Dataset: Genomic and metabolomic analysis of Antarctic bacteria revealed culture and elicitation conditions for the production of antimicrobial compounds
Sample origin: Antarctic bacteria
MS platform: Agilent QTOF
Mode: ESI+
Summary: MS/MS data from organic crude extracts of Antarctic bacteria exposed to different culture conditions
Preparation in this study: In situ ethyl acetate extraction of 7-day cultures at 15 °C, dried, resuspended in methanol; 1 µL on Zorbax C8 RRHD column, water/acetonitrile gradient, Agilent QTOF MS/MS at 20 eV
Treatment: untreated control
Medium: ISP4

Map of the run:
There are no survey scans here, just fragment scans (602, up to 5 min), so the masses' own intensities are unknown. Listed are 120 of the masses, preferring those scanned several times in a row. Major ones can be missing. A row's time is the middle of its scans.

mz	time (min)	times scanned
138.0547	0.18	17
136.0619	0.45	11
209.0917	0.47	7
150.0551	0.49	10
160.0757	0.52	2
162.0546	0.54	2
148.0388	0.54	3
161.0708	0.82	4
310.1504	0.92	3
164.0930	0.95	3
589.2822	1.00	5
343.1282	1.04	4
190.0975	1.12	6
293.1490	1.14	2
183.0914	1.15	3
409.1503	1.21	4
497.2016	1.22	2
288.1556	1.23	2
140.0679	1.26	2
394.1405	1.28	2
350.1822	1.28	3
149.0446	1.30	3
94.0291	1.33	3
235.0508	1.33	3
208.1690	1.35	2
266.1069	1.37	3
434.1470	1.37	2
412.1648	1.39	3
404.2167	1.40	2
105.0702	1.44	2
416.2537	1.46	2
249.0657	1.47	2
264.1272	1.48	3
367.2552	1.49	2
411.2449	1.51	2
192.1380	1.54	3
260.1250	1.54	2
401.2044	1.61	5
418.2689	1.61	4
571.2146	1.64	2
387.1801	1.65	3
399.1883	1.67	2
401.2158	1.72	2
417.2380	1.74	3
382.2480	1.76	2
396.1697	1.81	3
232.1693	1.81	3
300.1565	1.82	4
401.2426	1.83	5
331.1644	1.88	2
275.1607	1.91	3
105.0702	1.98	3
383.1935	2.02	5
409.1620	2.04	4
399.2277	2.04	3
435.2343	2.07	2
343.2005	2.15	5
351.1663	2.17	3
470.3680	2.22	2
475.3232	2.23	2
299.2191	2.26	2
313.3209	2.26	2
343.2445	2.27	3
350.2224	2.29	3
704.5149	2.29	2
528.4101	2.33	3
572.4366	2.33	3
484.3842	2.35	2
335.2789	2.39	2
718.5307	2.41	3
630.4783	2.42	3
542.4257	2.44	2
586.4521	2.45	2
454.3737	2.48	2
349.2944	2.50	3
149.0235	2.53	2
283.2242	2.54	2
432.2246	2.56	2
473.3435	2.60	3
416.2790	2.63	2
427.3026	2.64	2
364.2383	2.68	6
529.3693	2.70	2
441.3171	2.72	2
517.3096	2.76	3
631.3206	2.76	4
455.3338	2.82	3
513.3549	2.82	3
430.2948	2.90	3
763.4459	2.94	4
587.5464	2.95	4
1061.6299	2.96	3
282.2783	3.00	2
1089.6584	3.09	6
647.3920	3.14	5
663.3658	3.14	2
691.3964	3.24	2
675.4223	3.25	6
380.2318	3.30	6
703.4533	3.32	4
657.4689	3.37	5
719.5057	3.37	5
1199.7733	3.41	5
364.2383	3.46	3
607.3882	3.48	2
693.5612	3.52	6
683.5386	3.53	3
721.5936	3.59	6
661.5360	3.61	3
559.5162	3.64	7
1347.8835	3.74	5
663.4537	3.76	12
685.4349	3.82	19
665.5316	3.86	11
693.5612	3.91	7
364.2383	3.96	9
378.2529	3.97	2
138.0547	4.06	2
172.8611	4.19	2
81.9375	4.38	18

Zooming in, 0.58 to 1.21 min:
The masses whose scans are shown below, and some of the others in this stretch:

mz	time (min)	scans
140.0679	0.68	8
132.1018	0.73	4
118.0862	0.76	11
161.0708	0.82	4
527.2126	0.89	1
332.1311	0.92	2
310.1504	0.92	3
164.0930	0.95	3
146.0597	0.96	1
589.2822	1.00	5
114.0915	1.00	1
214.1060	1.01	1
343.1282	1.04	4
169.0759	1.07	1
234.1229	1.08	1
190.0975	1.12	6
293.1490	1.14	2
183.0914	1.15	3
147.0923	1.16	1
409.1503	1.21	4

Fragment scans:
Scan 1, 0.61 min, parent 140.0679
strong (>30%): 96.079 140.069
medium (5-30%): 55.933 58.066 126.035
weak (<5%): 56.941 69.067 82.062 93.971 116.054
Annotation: Ion C5H11NNaO2+, likely [M+Na]+ of C5H11NO2; structure open. A better scan would help confirm this.
Assigned peaks:
- 140.069 precursor
- 96.079 C4H11NNa+ (loss of CO2)
- 82.062 C3H9NNa+ (loss of C2H2O2)
- 58.066 C3H8N+ (loss of C2H3NaO2)

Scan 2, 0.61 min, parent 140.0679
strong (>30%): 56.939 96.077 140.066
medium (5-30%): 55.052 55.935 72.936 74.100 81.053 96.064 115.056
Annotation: Tentative composition C5H11NNaO2+. A better scan would help confirm this. Much of the strong signal is not assigned to this ion.

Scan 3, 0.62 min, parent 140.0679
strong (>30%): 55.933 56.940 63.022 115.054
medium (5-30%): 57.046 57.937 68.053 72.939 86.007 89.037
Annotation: Tentative composition C5H11NNaO2+. A better scan would help confirm this. Much of the strong signal is not assigned to this ion.

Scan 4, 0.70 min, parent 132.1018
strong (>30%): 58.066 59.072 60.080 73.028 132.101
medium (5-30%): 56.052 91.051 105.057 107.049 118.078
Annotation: Ion C6H14NO2+, likely [M+H]+ of C6H13NO2; structure open.
Possible structures for C6H13NO2 [M+H]+ (probability):
- 0.54 Beta-alanine betaine, C[N+](C)(C)CCC(=O)[O-]
- 0.46 something else
Assigned peaks:
- 132.101 precursor
- 73.028 C3H5O2+ (loss of C3H9N)
- 60.080 C3H10N+ (loss of C3H4O2)
- 58.066 C3H8N+ (loss of C3H6O2)

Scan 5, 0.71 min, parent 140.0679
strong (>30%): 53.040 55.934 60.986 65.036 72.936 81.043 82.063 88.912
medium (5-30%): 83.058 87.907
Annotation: Tentative composition C5H11NNaO2+. A better scan would help confirm this. Much of the strong signal is not assigned to this ion.

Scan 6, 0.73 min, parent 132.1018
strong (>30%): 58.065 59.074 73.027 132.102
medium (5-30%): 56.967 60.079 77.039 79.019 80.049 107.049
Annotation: Ion C6H14NO2+, likely [M+H]+ of C6H13NO2; structure open.
Possible structures for C6H13NO2 [M+H]+ (probability):
- 0.54 Beta-alanine betaine, C[N+](C)(C)CCC(=O)[O-]
- 0.46 something else
Assigned peaks:
- 132.102 precursor
- 80.049 C5H6N+
- 73.027 C3H5O2+ (loss of C3H9N)
- 58.065 C3H8N+ (loss of C3H6O2)

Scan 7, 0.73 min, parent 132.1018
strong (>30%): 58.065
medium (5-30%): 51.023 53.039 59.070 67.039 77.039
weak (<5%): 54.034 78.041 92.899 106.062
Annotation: Ion formula C6H14NO2+; adduct and structure open. A better scan would help confirm this.
Assigned peaks:
- 58.065 C3H8N+ (loss of C3H6O2)
- 54.034 C3H4N+
- 53.039 C4H5+
- 51.023 C4H3+

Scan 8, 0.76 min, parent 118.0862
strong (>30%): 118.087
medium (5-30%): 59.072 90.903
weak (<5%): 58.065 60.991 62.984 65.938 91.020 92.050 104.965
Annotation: Precursor loses C2H4O2 to 58.065. By mass alone: 58.065 C3H8N+.

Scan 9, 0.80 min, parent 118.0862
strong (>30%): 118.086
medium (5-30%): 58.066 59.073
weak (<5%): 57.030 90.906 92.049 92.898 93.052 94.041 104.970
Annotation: Ion formula C5H12NO2+; adduct and structure open.

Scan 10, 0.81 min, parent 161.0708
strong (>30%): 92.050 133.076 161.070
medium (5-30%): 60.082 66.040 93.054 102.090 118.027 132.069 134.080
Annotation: Ion C9H9N2O+, likely [M+H]+ of C9H8N2O; structure open. A better scan would help confirm this.
Possible structures for C9H8N2O [M+H]+ (probability):
- 0.20 5-methyl-1H-1,6-naphthyridin-2-one, Cc1nccc2[nH]c(=O)ccc12
- 0.08 3-methyl-1H-quinoxalin-2-one, Cc1nc2ccccc2[nH]c1=O
- 0.72 something else
Assigned peaks:
- 161.070 precursor
- 133.076 C8H9N2+ (loss of CO)
- 118.027 C7H4NO+ (loss of C2H5N)
- 92.050 C6H6N+ (loss of C3H3NO)

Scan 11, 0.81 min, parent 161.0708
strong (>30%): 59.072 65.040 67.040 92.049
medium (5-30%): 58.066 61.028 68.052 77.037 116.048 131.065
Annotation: Ion C9H9N2O+, likely [M+H]+ of C9H8N2O; structure open.
Assigned peaks:
- 116.048 C8H6N+ (loss of CH3NO)
- 92.049 C6H6N+ (loss of C3H3NO)
- 77.037 C6H5+ (loss of C3H4N2O)
- 65.040 C5H5+ (loss of C4H4N2O)

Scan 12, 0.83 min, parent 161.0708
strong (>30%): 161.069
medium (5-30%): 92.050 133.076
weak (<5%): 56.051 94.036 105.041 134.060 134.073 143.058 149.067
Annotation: Ion C9H9N2O+, likely [M+H]+ of C9H8N2O; structure open.
Possible structures for C9H8N2O [M+H]+ (probability):
- 0.36 5-methyl-1H-1,6-naphthyridin-2-one, Cc1nccc2[nH]c(=O)ccc12
- 0.18 3-methyl-1H-quinoxalin-2-one, Cc1nc2ccccc2[nH]c1=O
- 0.03 8-methyl-1H-1,7-naphthyridin-4-one, Cc1nccc2c(=O)cc[nH]c12
- 0.43 something else
Assigned peaks:
- 161.069 precursor
- 134.060 C8H8NO+ (loss of HCN)
- 133.076 C8H9N2+ (loss of CO)
- 92.050 C6H6N+ (loss of C3H3NO)
- 56.051 C3H6N+ (loss of C6H3NO)

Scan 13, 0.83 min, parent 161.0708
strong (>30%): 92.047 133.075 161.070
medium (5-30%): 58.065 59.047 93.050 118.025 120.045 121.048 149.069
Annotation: Tentative composition C9H9N2O+.

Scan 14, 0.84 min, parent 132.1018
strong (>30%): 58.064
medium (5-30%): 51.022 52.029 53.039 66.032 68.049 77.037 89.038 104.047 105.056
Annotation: Ion C6H14NO2+, likely [M+H]+ of C6H13NO2; structure open.
Assigned peaks:
- 68.049 C4H6N+
- 66.032 C4H4N+
- 58.064 C3H8N+ (loss of C3H6O2)
- 53.039 C4H5+
- 51.022 C4H3+

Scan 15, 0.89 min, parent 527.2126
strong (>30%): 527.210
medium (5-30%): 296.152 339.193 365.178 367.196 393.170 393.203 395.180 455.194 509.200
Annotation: Precursor loses H2O to 509.200. Formula candidates: C26H31N4O8+ 0.22.

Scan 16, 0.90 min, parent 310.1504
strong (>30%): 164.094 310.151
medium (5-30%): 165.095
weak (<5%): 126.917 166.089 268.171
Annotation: Tentative composition C13H20N5O4+. A better scan would help confirm this.

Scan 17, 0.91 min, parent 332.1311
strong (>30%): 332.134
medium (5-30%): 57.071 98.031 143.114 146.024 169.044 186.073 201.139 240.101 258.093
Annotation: Ion C13H19N5NaO4+, likely [M+Na]+ of C13H19N5O4; structure open. This ion alone may not settle the call.
Assigned peaks:
- 332.134 precursor
- 258.093 C10H13N5NaO2+ (loss of C3H6O2)
- 57.071 C4H9+

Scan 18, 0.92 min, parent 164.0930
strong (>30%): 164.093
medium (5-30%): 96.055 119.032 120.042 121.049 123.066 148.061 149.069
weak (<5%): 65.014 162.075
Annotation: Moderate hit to 6-dimethylaminopurine, N(C)(C)c1ncnc2[nH]cnc12; C7H9N5 as [M+H]+. The formula is firmer than the structure. Compound class: Imidazopyrimidines.
Assigned peaks:
- 164.093 precursor
- 123.066 C5H7N4+ (loss of C2H3N)
- 121.049 C5H5N4+ (loss of C2H5N)
- 96.055 C4H6N3+ (loss of C3H4N2)

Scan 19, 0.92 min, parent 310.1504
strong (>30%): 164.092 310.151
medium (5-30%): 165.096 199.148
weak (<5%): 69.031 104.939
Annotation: Appears at about the same time as scan 17, and together they fit one molecule, C13H19N5O4, as [M+Na]+ there and [M+H]+ here. So this ion is probably C13H20N5O4+.
Assigned peaks:
- 310.151 precursor
- 164.092 C7H10N5+ (loss of C6H10O4)

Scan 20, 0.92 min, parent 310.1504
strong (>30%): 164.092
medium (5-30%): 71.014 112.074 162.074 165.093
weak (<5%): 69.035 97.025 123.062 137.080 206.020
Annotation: Appears at about the same time as scan 17, and the two masses fit one molecule, C13H19N5O4, as [M+Na]+ there and [M+H]+ here. So this ion is probably C13H20N5O4+.
Assigned peaks:
- 164.092 C7H10N5+ (loss of C6H10O4)
- 71.014 C3H3O2+

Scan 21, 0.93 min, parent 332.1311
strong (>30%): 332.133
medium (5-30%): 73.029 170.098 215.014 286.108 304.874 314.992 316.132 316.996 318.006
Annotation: Tentative composition C13H19N5NaO4+. This ion alone may not settle the call.

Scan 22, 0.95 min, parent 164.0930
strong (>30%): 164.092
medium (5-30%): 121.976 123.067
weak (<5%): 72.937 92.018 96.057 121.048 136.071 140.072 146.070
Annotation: Ion formula C7H10N5+; adduct and structure open. A better scan would help confirm this.

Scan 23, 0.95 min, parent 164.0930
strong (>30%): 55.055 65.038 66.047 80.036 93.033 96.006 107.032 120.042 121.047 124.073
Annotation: Ion formula C7H10N5+; adduct and structure open.
Assigned peaks:
- 55.055 C4H7+ (loss of C3H3N5)

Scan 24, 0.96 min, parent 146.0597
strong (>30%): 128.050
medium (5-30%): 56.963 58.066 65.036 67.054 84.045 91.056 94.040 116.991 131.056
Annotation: Ion formula C9H8NO+; adduct and structure open.

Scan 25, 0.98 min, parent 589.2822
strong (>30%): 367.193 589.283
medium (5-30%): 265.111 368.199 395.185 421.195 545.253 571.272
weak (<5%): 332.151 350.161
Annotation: Formula candidates: C29H41N4O9+ 0.18.

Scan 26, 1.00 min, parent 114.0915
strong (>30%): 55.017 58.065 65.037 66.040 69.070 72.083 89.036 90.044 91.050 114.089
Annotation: Precursor loses CH3NO to 69.070, C3H9N to 55.017. By mass alone: 69.070 C5H9+, 58.065 C3H8N+, 55.017 C3H3O+.

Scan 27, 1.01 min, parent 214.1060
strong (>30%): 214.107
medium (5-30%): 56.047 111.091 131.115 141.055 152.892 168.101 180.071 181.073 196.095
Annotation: Precursor loses H2O to 196.095, CH2O2 to 168.101.

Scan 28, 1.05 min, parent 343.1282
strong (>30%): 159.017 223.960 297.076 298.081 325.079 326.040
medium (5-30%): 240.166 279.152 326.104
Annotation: Precursor loses NH3 to 326.104. Formula candidates: C18H19N2O5+ 0.85. Top candidate: [M+H]+ of C18H18N2O5. Assuming C18H19N2O5+: assigned product ions: 326.104 C18H16NO5+, 297.076 C17H13O5+.

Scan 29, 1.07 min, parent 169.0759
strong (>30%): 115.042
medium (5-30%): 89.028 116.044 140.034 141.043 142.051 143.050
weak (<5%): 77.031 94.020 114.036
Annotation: Ion C11H9N2+, likely [M+H]+ of C11H8N2; structure open.
Possible structures for C11H8N2 [M+H]+ (probability):
- 0.37 Norharman, c1ccc2c(c1)[nH]c1cnccc12
- 0.05 5-Carboline, c1ccc2c(c1)[nH]c1ccncc12
- 0.04 Carboline, c1ccc2c(c1)[nH]c1ncccc12
- 0.03 N#CC1C2=CC=NC2=CC2=CCC21
- 0.51 something else
Assigned peaks:
- 141.043 C9H5N2+ (loss of C2H4)

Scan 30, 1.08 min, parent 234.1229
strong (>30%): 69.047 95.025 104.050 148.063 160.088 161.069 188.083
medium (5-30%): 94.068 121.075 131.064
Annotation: Unknown.

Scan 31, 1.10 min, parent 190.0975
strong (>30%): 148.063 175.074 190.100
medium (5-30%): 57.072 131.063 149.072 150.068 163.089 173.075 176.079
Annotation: Tentative composition C10H12N3O+.
Possible structures for C10H11N3O [M+H]+ (probability):
- 0.14 Tambjamine A, COc1cc(-c2ccc[nH]2)[nH]c1C=N
- 0.86 something else
Assigned peaks:
- 149.072 C8H9N2O+ (loss of C2H3N)

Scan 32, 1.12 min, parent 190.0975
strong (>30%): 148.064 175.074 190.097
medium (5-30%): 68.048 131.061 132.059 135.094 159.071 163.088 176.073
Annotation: Tentative composition C10H12N3O+.
Assigned peaks:
- 190.097 precursor
- 131.061 C8H7N2+ (loss of C2H5NO)
- 68.048 C4H6N+ (loss of C6H6N2O)

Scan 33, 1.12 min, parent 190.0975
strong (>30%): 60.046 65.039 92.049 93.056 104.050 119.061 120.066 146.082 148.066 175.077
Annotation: Tentative composition C10H12N3O+.
Possible structures for C10H11N3O [M+H]+ (probability):
- 0.38 Tambjamine A, COc1cc(-c2ccc[nH]2)[nH]c1C=N
- 0.62 something else
Assigned peaks:
- 119.061 C7H7N2+ (loss of C3H5NO)
- 104.050 C7H6N+ (loss of C3H6N2O)
- 92.049 C6H6N+ (loss of C4H6N2O)
- 65.039 C5H5+ (loss of C5H7N3O)
- 60.046 C2H6NO+ (loss of C8H6N2)

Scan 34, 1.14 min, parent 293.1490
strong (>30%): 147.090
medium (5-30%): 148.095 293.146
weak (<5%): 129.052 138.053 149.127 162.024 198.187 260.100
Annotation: Precursor loses C6H10O4 to 147.090. Formula candidates: C15H21N2O4+ 0.64. Top candidate: [M+H]+ of C15H20N2O4.

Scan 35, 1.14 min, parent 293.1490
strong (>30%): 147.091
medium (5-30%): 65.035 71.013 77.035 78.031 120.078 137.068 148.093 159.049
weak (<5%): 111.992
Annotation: Precursor loses C6H10O4 to 147.091. By mass alone: 71.013 C3H3O2+.

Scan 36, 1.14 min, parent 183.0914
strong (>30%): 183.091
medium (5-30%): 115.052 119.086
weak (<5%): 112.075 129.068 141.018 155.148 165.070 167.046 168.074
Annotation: Tentative composition C12H11N2+.

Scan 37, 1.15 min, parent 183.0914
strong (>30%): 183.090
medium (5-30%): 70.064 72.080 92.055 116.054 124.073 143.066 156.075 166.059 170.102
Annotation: Ion formula C12H11N2+; adduct and structure open. A better scan would help confirm this.

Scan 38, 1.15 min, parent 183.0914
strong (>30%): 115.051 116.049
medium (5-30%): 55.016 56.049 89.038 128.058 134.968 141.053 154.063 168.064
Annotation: Ion C12H11N2+, likely [M+H]+ of C12H10N2; structure open. Much of the strong signal is not assigned to this ion.

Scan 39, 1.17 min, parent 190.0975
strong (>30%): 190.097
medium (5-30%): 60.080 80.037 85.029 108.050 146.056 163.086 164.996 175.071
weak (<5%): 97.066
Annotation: Precursor loses HCN to 163.086. By mass alone: 97.066 C6H9O+, 60.080 C3H10N+.

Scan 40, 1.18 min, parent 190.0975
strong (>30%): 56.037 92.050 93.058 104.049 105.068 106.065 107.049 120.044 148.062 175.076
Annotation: By mass alone: 106.065 C7H8N+, 92.050 C6H6N+. Formula candidates: C10H12N3O+ 0.31.

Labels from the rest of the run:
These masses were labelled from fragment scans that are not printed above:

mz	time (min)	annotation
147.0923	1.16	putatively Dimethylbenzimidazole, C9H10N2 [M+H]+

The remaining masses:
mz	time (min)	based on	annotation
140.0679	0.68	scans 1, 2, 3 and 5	probably C5H11NO2 [M+Na]+
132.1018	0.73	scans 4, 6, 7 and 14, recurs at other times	probably C6H13NO2 [M+H]+ (perhaps background, or a peak's tail)
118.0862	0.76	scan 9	probably C5H12NO2+
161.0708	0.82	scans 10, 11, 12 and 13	probably C9H8N2O [M+H]+
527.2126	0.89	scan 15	not assigned
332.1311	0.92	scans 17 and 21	probably C13H19N5O4 [M+Na]+
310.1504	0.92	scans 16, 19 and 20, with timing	probably [M+H]+ of the molecule that gives 332.1311 (C13H19N5O4)
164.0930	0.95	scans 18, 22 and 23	tentatively 6-dimethylaminopurine or an isomer, C7H9N5 [M+H]+
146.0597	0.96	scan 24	probably C9H8NO+
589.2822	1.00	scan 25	not assigned
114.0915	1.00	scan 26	not assigned
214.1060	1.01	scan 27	not assigned
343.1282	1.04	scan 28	not assigned
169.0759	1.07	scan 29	probably C11H8N2 [M+H]+
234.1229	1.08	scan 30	not assigned
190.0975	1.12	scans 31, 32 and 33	tentatively C10H12N3O+
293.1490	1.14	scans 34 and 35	not assigned
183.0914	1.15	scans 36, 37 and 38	probably C12H10N2 [M+H]+ (the spectrum may be mixed)
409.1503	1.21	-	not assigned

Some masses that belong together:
- At 0.92 min, 2 masses probably come from one molecule, C13H19N5O4: 332.1311 [M+Na]+ and 310.1504 [M+H]+.